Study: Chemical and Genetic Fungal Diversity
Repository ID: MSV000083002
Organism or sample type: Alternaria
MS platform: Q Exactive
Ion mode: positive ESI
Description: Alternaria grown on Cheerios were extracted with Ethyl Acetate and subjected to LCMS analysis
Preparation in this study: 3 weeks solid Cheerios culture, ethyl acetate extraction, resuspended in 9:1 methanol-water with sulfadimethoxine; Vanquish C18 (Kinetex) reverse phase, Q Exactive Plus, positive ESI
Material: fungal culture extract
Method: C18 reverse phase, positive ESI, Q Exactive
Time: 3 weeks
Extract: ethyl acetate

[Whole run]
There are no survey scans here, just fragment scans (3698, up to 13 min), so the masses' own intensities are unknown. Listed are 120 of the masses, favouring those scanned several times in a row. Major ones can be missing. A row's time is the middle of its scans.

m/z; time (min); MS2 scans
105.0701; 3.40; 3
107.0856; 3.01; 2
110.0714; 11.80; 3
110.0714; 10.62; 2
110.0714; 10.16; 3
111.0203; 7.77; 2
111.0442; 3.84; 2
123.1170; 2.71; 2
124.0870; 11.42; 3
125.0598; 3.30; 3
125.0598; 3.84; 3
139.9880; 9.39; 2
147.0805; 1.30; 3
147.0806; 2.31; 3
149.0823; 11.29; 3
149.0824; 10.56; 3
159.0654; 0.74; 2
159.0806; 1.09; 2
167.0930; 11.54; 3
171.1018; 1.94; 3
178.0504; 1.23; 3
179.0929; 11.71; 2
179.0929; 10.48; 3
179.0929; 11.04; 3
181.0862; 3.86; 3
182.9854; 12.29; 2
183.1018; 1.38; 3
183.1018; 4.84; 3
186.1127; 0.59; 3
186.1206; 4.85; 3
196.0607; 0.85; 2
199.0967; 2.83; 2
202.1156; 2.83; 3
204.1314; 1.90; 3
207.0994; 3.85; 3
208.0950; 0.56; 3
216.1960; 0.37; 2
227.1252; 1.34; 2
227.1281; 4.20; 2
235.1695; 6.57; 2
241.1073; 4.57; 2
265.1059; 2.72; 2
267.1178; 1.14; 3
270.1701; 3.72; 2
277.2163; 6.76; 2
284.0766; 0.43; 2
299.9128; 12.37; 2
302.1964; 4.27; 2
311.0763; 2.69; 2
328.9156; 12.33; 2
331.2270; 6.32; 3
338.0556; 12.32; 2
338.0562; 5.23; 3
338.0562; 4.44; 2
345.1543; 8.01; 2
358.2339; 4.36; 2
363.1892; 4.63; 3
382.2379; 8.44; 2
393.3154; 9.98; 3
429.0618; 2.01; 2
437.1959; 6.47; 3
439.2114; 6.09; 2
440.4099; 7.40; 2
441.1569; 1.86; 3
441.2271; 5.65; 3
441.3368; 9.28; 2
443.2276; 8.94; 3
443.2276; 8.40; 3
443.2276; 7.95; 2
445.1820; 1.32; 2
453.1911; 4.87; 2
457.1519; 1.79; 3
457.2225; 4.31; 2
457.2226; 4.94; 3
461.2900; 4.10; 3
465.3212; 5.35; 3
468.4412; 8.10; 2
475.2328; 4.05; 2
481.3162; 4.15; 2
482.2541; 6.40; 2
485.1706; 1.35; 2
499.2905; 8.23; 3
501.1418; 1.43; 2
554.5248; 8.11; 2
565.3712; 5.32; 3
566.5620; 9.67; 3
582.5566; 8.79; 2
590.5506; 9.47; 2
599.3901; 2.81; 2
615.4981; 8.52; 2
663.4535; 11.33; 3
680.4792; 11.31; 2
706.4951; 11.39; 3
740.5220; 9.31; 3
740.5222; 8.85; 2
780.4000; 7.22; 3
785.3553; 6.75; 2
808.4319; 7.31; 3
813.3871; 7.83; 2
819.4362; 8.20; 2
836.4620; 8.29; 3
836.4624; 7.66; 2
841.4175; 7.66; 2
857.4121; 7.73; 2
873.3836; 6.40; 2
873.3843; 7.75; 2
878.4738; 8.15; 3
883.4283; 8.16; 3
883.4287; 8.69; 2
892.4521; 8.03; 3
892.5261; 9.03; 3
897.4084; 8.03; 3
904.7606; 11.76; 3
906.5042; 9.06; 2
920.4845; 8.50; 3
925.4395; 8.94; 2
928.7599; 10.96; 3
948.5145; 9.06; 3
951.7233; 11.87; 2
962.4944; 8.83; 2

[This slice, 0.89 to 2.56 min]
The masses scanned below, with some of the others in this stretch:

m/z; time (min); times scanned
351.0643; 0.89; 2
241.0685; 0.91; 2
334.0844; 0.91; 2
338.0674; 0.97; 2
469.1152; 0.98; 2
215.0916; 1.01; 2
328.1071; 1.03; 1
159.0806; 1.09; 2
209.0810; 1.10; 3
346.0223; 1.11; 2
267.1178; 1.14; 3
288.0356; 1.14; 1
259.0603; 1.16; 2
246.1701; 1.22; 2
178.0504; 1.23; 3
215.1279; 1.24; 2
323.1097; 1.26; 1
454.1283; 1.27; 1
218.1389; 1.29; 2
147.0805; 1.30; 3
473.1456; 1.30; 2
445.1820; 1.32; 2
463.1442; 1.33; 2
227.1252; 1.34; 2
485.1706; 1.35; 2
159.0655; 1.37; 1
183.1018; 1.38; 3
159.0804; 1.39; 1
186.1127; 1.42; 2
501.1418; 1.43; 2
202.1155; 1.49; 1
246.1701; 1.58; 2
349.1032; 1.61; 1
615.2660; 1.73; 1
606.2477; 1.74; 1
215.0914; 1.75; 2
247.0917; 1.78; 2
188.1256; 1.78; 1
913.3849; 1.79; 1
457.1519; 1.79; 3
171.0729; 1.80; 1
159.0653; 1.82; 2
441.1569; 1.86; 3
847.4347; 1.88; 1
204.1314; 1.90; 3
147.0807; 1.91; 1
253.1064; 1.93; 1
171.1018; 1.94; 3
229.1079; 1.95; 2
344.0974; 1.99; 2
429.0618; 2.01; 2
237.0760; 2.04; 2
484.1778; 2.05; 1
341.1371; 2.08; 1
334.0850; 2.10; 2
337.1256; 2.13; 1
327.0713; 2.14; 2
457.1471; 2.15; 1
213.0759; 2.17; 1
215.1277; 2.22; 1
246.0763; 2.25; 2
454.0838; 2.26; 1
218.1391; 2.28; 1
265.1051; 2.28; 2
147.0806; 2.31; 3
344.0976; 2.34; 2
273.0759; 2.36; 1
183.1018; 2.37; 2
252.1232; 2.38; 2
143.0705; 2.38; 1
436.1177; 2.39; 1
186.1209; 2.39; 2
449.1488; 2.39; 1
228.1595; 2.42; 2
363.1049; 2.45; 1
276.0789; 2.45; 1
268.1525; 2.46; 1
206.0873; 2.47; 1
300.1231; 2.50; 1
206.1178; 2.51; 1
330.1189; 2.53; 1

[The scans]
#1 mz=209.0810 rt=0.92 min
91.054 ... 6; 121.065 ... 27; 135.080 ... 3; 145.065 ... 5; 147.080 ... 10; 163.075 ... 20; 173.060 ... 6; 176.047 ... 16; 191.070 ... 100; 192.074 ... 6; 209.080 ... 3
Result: Ion C11H13O4+, likely [M+H]+ of C11H12O4; structure open.
Peak assignments: 91.054: C7H7+ (C4H6O4 lost); 121.065: C8H9O+ (C3H4O3 lost); 145.065: C10H9O+ (CH2O2 + H2O lost); 147.080: C10H11O+ (CH2O3 lost); 163.075: C10H11O2+ (CH2O2 lost); 173.060: C11H9O2+ (2 H2O lost); 176.047: C10H8O3+•; 191.070: C11H11O3+ (H2O lost); 209.080: precursor

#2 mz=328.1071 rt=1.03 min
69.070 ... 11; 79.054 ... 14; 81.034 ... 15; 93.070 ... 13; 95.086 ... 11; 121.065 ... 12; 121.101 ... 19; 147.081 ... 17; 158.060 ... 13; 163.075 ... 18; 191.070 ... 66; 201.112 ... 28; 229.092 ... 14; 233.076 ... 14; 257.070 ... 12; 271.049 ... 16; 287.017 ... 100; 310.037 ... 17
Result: Fragments with one fitting formula: 121.065 C8H9O+, 95.086 C7H11+, 93.070 C7H9+, 81.034 C5H5O+, 79.054 C6H7+, 69.070 C5H9+. No confident formula. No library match.

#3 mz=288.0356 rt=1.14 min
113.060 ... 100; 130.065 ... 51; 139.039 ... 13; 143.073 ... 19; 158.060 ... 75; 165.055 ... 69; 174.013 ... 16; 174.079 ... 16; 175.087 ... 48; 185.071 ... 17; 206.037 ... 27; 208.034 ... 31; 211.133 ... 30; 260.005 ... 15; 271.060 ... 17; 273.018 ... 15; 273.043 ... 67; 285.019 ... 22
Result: Neutral losses: C2H4 to 260.005. Formula candidates: C10H10NO9+, score 0.18. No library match.

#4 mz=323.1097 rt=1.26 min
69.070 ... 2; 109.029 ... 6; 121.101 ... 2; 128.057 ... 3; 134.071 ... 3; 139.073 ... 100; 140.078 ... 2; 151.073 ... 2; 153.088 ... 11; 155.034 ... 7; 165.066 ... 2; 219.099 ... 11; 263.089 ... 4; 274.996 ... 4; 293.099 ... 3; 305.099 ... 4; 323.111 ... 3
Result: Fragments with one fitting formula: 155.034 C7H7O4+, 109.029 C6H5O2+. Formula candidates: C14H20NaO7+, score 0.13. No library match.

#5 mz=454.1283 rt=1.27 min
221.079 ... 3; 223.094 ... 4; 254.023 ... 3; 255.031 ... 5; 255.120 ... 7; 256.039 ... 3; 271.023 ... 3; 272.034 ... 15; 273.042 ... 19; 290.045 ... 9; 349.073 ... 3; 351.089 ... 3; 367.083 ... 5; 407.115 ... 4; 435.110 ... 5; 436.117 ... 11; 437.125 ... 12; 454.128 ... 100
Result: Level 4: C19H24N3O8S+.
Peak assignments: 221.079: C10H11N3O3+•; 223.094: C10H13N3O3+•; 254.023: C9H8N3O4S+; 255.031: C9H9N3O4S+•; 255.120: C17H19S+ (C2H5N3O8 lost); 349.073: C15H15N3O5S+•; 367.083: C15H17N3O6S+•; 407.115: C18H21N3O6S+•; 435.110: C19H21N3O7S+•; 436.117: C19H22N3O7S+ (H2O lost); 437.125: C19H23N3O7S+•; 454.128: precursor

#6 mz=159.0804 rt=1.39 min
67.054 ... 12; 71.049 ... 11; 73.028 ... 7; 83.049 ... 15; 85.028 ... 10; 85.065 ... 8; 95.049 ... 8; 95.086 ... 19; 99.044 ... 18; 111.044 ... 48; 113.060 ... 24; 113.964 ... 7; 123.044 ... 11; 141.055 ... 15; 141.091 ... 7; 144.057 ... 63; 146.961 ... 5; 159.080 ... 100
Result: Ion C11H11O+, likely [M+H]+ of C11H10O; structure open.

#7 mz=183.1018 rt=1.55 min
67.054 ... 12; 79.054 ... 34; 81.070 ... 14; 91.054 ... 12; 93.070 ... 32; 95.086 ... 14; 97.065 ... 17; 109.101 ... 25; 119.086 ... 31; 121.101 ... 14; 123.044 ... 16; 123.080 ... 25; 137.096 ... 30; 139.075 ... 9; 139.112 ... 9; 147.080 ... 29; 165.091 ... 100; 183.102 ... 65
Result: Level 3: related to the [M+H]+ ion of Loliolide, CC1(C)CC(O)CC2(C)OC(=O)C=C12, with -CH2 (-14.0157 Da). 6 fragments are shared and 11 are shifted. That gives C10H14O3 ([M+H]+). The scaffold is a hypothesis.
Peak assignments: 67.054: C5H7+ (C5H8O3 lost); 79.054: C6H7+ (C4H8O3 lost); 81.070: C6H9+ (C4H6O3 lost); 91.054: C7H7+ (C3H8O3 lost); 93.070: C7H9+ (C3H6O3 lost); 95.086: C7H11+ (C3H4O3 lost); 109.101: C8H13+ (C2H2O3 lost); 119.086: C9H11+ (CH2O2 + H2O lost); 123.044: C7H7O2+ (C3H8O lost); 123.080: C8H11O+ (C2H4O2 lost); 137.096: C9H13O+ (CH2O2 lost); 147.080: C10H11O+ (2 H2O lost); 165.091: C10H13O2+ (H2O lost); 183.102: precursor

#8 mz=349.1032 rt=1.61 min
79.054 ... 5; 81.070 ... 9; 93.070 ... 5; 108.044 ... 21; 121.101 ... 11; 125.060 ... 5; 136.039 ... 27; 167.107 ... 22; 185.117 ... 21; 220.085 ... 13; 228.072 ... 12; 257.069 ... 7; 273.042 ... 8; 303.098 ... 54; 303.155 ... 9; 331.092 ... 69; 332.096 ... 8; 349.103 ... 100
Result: Ion formula C16H17N2O7+; adduct and structure open.
Peak assignments: 79.054: C6H7+; 81.070: C6H9+; 93.070: C7H9+; 108.044: C6H6NO+; 125.060: C7H9O2+; 136.039: C7H6NO2+; 303.098: C15H15N2O5+ (CH2O2 lost); 331.092: C16H15N2O6+ (H2O lost); 349.103: precursor

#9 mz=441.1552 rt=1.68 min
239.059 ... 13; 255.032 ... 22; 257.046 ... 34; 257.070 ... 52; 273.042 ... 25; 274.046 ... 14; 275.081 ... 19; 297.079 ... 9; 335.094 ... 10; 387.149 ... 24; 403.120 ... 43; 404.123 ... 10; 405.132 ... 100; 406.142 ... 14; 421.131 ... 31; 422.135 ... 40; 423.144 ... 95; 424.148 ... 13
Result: Level 4: C18H18FN10O3+.
Peak assignments: 239.059: C12H6FN5+•; 257.070: C10H6FN8+ (C8H12N2O3 lost); 273.042: C12H6FN4O3+ (C6H12N6 lost); 335.094: C16H10FN7O+•; 405.132: C18H14FN10O+ (2 H2O lost); 406.142: C18H15FN10O+•; 422.135: C18H15FN10O2+•; 423.144: C18H16FN10O2+ (H2O lost)

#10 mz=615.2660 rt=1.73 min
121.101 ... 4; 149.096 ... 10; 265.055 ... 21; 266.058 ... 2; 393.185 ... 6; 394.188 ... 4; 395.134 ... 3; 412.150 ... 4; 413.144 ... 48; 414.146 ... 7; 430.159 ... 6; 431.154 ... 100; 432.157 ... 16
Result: Fragments with one fitting formula: 149.096 C10H13O+. Formula candidates: C30H39N4O10+, score 0.27. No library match.

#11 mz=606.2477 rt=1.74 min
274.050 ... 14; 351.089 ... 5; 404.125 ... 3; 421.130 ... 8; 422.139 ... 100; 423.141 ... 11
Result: Formula candidates: C29H40N3O9S+, score 0.08. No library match.

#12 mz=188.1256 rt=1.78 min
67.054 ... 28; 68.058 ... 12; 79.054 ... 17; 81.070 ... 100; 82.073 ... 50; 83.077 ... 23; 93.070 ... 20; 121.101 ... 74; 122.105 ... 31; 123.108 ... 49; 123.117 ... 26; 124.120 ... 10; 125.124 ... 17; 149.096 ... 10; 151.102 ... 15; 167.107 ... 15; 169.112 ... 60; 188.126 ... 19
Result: No confident formula. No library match.

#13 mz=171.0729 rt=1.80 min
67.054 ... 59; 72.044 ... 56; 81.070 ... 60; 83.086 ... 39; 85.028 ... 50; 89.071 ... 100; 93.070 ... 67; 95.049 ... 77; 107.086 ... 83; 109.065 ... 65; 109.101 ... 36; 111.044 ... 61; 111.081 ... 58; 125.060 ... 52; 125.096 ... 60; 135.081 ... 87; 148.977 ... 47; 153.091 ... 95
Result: Fragments with one fitting formula: 125.096 C8H13O+, 111.081 C7H11O+, 109.101 C8H13+, 109.065 C7H9O+, 107.086 C8H11+, 95.049 C6H7O+, 93.070 C7H9+, 89.071 C3H9N2O+, 72.044 C3H6NO+. No confident formula. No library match.

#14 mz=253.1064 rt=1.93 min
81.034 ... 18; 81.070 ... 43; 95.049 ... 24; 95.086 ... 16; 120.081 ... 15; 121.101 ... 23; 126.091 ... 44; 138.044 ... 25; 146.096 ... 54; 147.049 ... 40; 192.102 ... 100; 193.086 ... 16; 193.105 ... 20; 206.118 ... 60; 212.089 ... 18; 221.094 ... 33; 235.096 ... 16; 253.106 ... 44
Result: Neutral losses: H2O to 235.096, C2H4O2 to 193.086. Fragments with one fitting formula: 146.096 C10H12N+, 120.081 C8H10N+, 95.086 C7H11+, 95.049 C6H7O+, 81.070 C6H9+, 81.034 C5H5O+. No confident formula. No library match.

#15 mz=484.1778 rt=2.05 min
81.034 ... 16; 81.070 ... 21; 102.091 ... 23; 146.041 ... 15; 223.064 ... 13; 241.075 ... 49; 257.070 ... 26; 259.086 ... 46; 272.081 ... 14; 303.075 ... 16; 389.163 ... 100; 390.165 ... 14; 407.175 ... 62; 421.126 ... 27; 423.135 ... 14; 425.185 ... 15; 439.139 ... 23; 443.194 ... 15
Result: Fragments with one fitting formula: 102.091 C5H12NO+, 81.070 C6H9+, 81.034 C5H5O+. No confident formula. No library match.

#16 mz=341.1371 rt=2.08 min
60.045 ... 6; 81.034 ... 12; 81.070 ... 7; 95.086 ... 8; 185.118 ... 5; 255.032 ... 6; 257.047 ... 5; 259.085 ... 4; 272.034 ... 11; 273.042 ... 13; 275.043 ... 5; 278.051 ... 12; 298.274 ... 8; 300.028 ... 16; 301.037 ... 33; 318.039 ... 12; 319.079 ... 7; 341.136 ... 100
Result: Ion formula probably C18H22NaO5+. This ion alone may not settle the call.

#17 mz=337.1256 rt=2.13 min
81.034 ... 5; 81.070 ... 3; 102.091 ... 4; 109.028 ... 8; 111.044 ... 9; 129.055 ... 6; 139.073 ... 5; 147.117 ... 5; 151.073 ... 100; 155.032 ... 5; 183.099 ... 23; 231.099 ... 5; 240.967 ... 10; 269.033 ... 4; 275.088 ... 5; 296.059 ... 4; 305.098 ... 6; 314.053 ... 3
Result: Ion formula probably C15H22NaO7+. This ion alone may not settle the call.
Peak assignments: 81.034: C5H5O+; 109.028: C6H5O2+; 111.044: C6H7O2+; 129.055: C6H9O3+; 139.073: C6H12NaO2+ (C9H10O5 lost); 147.117: C11H15+ (C4H7NaO7 lost); 151.073: C7H12NaO2+ (C8H10O5 lost); 155.032: C5H8NaO4+ (C10H14O3 lost); 183.099: C8H16NaO3+ (C7H6O4 lost); 231.099: C12H16NaO3+ (C3H6O4 lost); 275.088: C13H16NaO5+ (C2H6O2 lost)

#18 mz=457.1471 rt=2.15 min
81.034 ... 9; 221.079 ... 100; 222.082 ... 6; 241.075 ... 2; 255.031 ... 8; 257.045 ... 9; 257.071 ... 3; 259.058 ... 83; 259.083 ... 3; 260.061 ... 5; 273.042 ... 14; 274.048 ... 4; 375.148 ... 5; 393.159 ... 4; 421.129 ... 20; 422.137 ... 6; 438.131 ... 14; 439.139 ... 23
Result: Ion formula probably C22H26NaO9+.
Peak assignments: 81.034: C5H5O+; 221.079: C10H14NaO4+; 257.045: C14H9O5+; 259.058: C12H12NaO5+ (C10H14O4 lost)

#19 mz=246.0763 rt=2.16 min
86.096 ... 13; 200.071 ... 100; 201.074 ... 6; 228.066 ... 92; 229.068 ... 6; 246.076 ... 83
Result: Ion C13H12NO4+, likely [M+H]+ of C13H11NO4; structure open.
Peak assignments: 200.071: C12H10NO2+ (CH2O2 lost); 228.066: C13H10NO3+ (H2O lost); 246.076: precursor

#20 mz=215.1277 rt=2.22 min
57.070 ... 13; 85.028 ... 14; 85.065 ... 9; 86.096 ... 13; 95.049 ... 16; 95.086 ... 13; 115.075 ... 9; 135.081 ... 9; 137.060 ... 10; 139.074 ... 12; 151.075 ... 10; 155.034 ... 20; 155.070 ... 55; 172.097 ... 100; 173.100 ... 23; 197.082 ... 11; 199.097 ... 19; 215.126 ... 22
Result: Fragments with one fitting formula: 172.097 C8H14NO3+, 155.070 C8H11O3+, 115.075 C6H11O2+, 95.086 C7H11+, 95.049 C6H7O+, 86.096 C5H12N+, 85.065 C5H9O+, 85.028 C4H5O2+, 57.070 C4H9+. No confident formula. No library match.

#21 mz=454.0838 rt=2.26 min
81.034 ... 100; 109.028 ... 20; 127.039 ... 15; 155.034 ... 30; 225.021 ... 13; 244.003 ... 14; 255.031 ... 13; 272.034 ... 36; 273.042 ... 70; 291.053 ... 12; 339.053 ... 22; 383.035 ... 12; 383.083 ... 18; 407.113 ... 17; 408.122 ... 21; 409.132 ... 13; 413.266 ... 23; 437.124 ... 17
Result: Fragments with one fitting formula: 155.034 C7H7O4+, 127.039 C6H7O3+, 109.028 C6H5O2+, 81.034 C5H5O+. Formula candidates: C19H21ClN3O6S+, score 0.39. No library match.

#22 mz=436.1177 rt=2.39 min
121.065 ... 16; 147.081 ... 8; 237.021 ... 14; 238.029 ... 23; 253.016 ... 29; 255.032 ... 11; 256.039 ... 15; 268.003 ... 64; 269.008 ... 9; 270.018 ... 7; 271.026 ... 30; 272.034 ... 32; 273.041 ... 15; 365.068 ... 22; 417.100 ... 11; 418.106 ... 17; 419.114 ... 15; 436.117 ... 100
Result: Best formula C19H21N3O7S as [M+H]+; not identified further.
Peak assignments: 121.065: C8H9O+; 147.081: C10H11O+; 253.016: C11H9O5S+ (C8H13N3O2 lost); 268.003: C9H6N3O5S+ (C10H16O2 lost); 365.068: C15H15N3O6S+•; 417.100: C19H19N3O6S+•; 418.106: C19H20N3O6S+ (H2O lost); 419.114: C19H21N3O6S+•; 436.117: precursor

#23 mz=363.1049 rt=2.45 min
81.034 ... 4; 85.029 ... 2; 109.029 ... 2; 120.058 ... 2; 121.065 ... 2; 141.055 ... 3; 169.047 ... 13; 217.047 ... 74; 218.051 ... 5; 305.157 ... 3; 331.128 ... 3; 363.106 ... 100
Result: Ion C16H20NaO8+, likely [M+Na]+ of C16H20O8; structure open.
Peak assignments: 81.034: C5H5O+; 169.047: C6H10NaO4+ (C10H10O4 lost); 217.047: C10H10NaO4+ (C6H10O4 lost); 363.106: precursor

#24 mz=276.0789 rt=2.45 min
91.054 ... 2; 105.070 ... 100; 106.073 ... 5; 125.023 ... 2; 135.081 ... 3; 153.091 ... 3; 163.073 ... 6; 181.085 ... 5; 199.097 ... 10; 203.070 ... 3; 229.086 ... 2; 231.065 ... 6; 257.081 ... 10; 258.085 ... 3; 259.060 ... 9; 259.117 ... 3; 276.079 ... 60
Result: Fragments with one fitting formula: 105.070 C8H9+. Formula candidates: C15H15ClNO2+, score 0.53. If right, neutral C15H14ClNO2, [M+H]+. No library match.

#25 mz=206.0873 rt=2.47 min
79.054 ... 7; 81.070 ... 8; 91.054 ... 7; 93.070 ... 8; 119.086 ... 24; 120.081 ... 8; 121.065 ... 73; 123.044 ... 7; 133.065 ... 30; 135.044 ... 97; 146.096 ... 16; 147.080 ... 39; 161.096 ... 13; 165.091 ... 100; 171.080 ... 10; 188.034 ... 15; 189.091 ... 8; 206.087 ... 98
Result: Fragments with one fitting formula: 146.096 C10H12N+. No confident formula. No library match.

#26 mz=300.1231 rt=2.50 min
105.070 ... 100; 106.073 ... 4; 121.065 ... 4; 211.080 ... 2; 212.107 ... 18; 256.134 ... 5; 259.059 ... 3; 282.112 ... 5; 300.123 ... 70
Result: Ion C17H18NO4+, likely [M+H]+ of C17H17NO4; structure open.
Peak assignments: 105.070: C8H9+ (C9H9NO4 lost); 212.107: C14H14NO+ (C3H4O3 lost); 256.134: C16H18NO2+ (CO2 lost); 282.112: C17H16NO3+ (H2O lost); 300.123: precursor

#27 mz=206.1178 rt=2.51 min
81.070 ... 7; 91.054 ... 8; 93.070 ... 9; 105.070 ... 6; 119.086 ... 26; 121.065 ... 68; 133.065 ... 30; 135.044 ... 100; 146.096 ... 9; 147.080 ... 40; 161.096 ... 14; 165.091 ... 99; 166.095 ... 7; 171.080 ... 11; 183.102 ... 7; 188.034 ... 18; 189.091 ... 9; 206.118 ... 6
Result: Ion formula C12H16NO2+; adduct and structure open.
Peak assignments: 81.070: C6H9+ (C6H7NO2 lost); 91.054: C7H7+ (C5H9NO2 lost); 93.070: C7H9+ (C5H7NO2 lost); 105.070: C8H9+ (C4H7NO2 lost); 119.086: C9H11+ (C3H5NO2 lost); 121.065: C8H9O+ (C4H7NO lost); 133.065: C9H9O+ (C3H7NO lost); 135.044: C8H7O2+ (C4H9N lost); 146.096: C10H12N+ (C2H4O2 lost); 147.080: C10H11O+ (C2H5NO lost); 161.096: C11H13O+ (CH3NO lost); 165.091: C10H13O2+ (C2H3N lost); 171.080: C12H11O+ (H2O + NH3 lost); 189.091: C12H13O2+ (NH3 lost); 206.118: precursor

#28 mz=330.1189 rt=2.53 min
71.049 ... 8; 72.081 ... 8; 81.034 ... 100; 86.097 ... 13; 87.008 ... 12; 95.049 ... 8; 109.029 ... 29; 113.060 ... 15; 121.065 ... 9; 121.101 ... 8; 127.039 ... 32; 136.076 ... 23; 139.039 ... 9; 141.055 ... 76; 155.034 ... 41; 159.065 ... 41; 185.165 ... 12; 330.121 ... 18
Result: Ion formula C14H20NO8+; adduct and structure open.
Peak assignments: 71.049: C4H7O+; 81.034: C5H5O+; 87.008: C3H3O3+; 95.049: C6H7O+; 109.029: C6H5O2+; 113.060: C6H9O2+; 121.065: C8H9O+; 127.039: C6H7O3+; 139.039: C7H7O3+ (C7H13NO5 lost); 141.055: C7H9O3+ (C7H11NO5 lost); 155.034: C7H7O4+ (C7H13NO4 lost); 159.065: C7H11O4+ (C7H9NO4 lost); 330.121: precursor

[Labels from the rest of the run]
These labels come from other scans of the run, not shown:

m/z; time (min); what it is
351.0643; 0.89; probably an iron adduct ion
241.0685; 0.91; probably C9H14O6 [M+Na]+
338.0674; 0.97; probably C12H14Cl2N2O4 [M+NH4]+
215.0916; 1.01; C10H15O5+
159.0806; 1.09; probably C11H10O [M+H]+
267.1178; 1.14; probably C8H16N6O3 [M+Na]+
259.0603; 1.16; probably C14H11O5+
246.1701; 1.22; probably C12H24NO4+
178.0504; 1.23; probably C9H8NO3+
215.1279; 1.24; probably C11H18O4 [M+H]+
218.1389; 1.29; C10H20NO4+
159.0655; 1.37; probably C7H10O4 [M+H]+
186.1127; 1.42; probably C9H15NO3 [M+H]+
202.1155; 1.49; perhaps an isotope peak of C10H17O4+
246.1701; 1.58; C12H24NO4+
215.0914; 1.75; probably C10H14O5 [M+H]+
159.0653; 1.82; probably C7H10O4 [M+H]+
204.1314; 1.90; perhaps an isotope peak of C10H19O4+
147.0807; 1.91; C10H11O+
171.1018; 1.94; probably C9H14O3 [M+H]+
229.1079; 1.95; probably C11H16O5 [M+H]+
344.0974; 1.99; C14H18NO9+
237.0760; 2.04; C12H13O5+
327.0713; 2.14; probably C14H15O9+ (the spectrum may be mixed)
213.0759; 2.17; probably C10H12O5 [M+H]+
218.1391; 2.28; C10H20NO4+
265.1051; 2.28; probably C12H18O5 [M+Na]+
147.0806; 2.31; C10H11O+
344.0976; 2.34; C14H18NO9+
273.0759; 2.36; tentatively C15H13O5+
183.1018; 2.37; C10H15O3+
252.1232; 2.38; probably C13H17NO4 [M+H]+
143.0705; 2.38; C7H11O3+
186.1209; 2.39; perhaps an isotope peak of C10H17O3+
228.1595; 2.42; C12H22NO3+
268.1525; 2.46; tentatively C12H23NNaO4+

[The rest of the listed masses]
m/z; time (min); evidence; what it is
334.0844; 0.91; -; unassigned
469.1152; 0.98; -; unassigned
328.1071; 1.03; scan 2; unassigned
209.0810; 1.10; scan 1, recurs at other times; probably C11H12O4 [M+H]+ (perhaps background, or a peak's tail)
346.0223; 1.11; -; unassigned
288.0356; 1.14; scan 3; unassigned
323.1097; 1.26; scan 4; unassigned
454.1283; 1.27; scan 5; C19H24N3O8S+
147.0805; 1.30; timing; probably [M+H-2H2O]+ of the molecule that gives 183.1018 (C10H14O3)
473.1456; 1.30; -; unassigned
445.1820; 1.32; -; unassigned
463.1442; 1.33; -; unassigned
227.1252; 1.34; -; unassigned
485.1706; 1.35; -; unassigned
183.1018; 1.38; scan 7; probably C10H14O3 [M+H]+
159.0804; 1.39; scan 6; probably C11H10O [M+H]+
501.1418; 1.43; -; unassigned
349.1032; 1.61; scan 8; C16H17N2O7+
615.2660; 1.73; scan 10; unassigned
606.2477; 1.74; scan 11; unassigned
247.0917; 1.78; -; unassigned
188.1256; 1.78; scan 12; unassigned
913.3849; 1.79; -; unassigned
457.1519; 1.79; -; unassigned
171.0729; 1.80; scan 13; unassigned
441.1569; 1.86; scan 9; C18H18FN10O3+
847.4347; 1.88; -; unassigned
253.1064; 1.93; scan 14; unassigned
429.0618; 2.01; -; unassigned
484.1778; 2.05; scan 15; unassigned
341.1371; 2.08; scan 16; tentatively C18H22NaO5+
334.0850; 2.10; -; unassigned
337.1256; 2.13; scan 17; tentatively C15H22NaO7+
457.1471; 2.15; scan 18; tentatively C22H26NaO9+
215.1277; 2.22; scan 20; unassigned
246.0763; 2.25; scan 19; probably C13H11NO4 [M+H]+
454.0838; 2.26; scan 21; unassigned
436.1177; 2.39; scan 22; probably C19H21N3O7S [M+H]+
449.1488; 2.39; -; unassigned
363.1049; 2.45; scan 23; probably C16H20O8 [M+Na]+
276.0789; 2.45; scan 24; unassigned
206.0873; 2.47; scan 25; unassigned
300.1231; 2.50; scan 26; probably C17H17NO4 [M+H]+
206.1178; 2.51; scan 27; C12H16NO2+
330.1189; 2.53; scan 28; C14H20NO8+

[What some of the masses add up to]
- At 1.38 min, 2 masses probably come from one molecule, C10H14O3: 183.1018 [M+H]+ and 147.0805 [M+H-2H2O]+.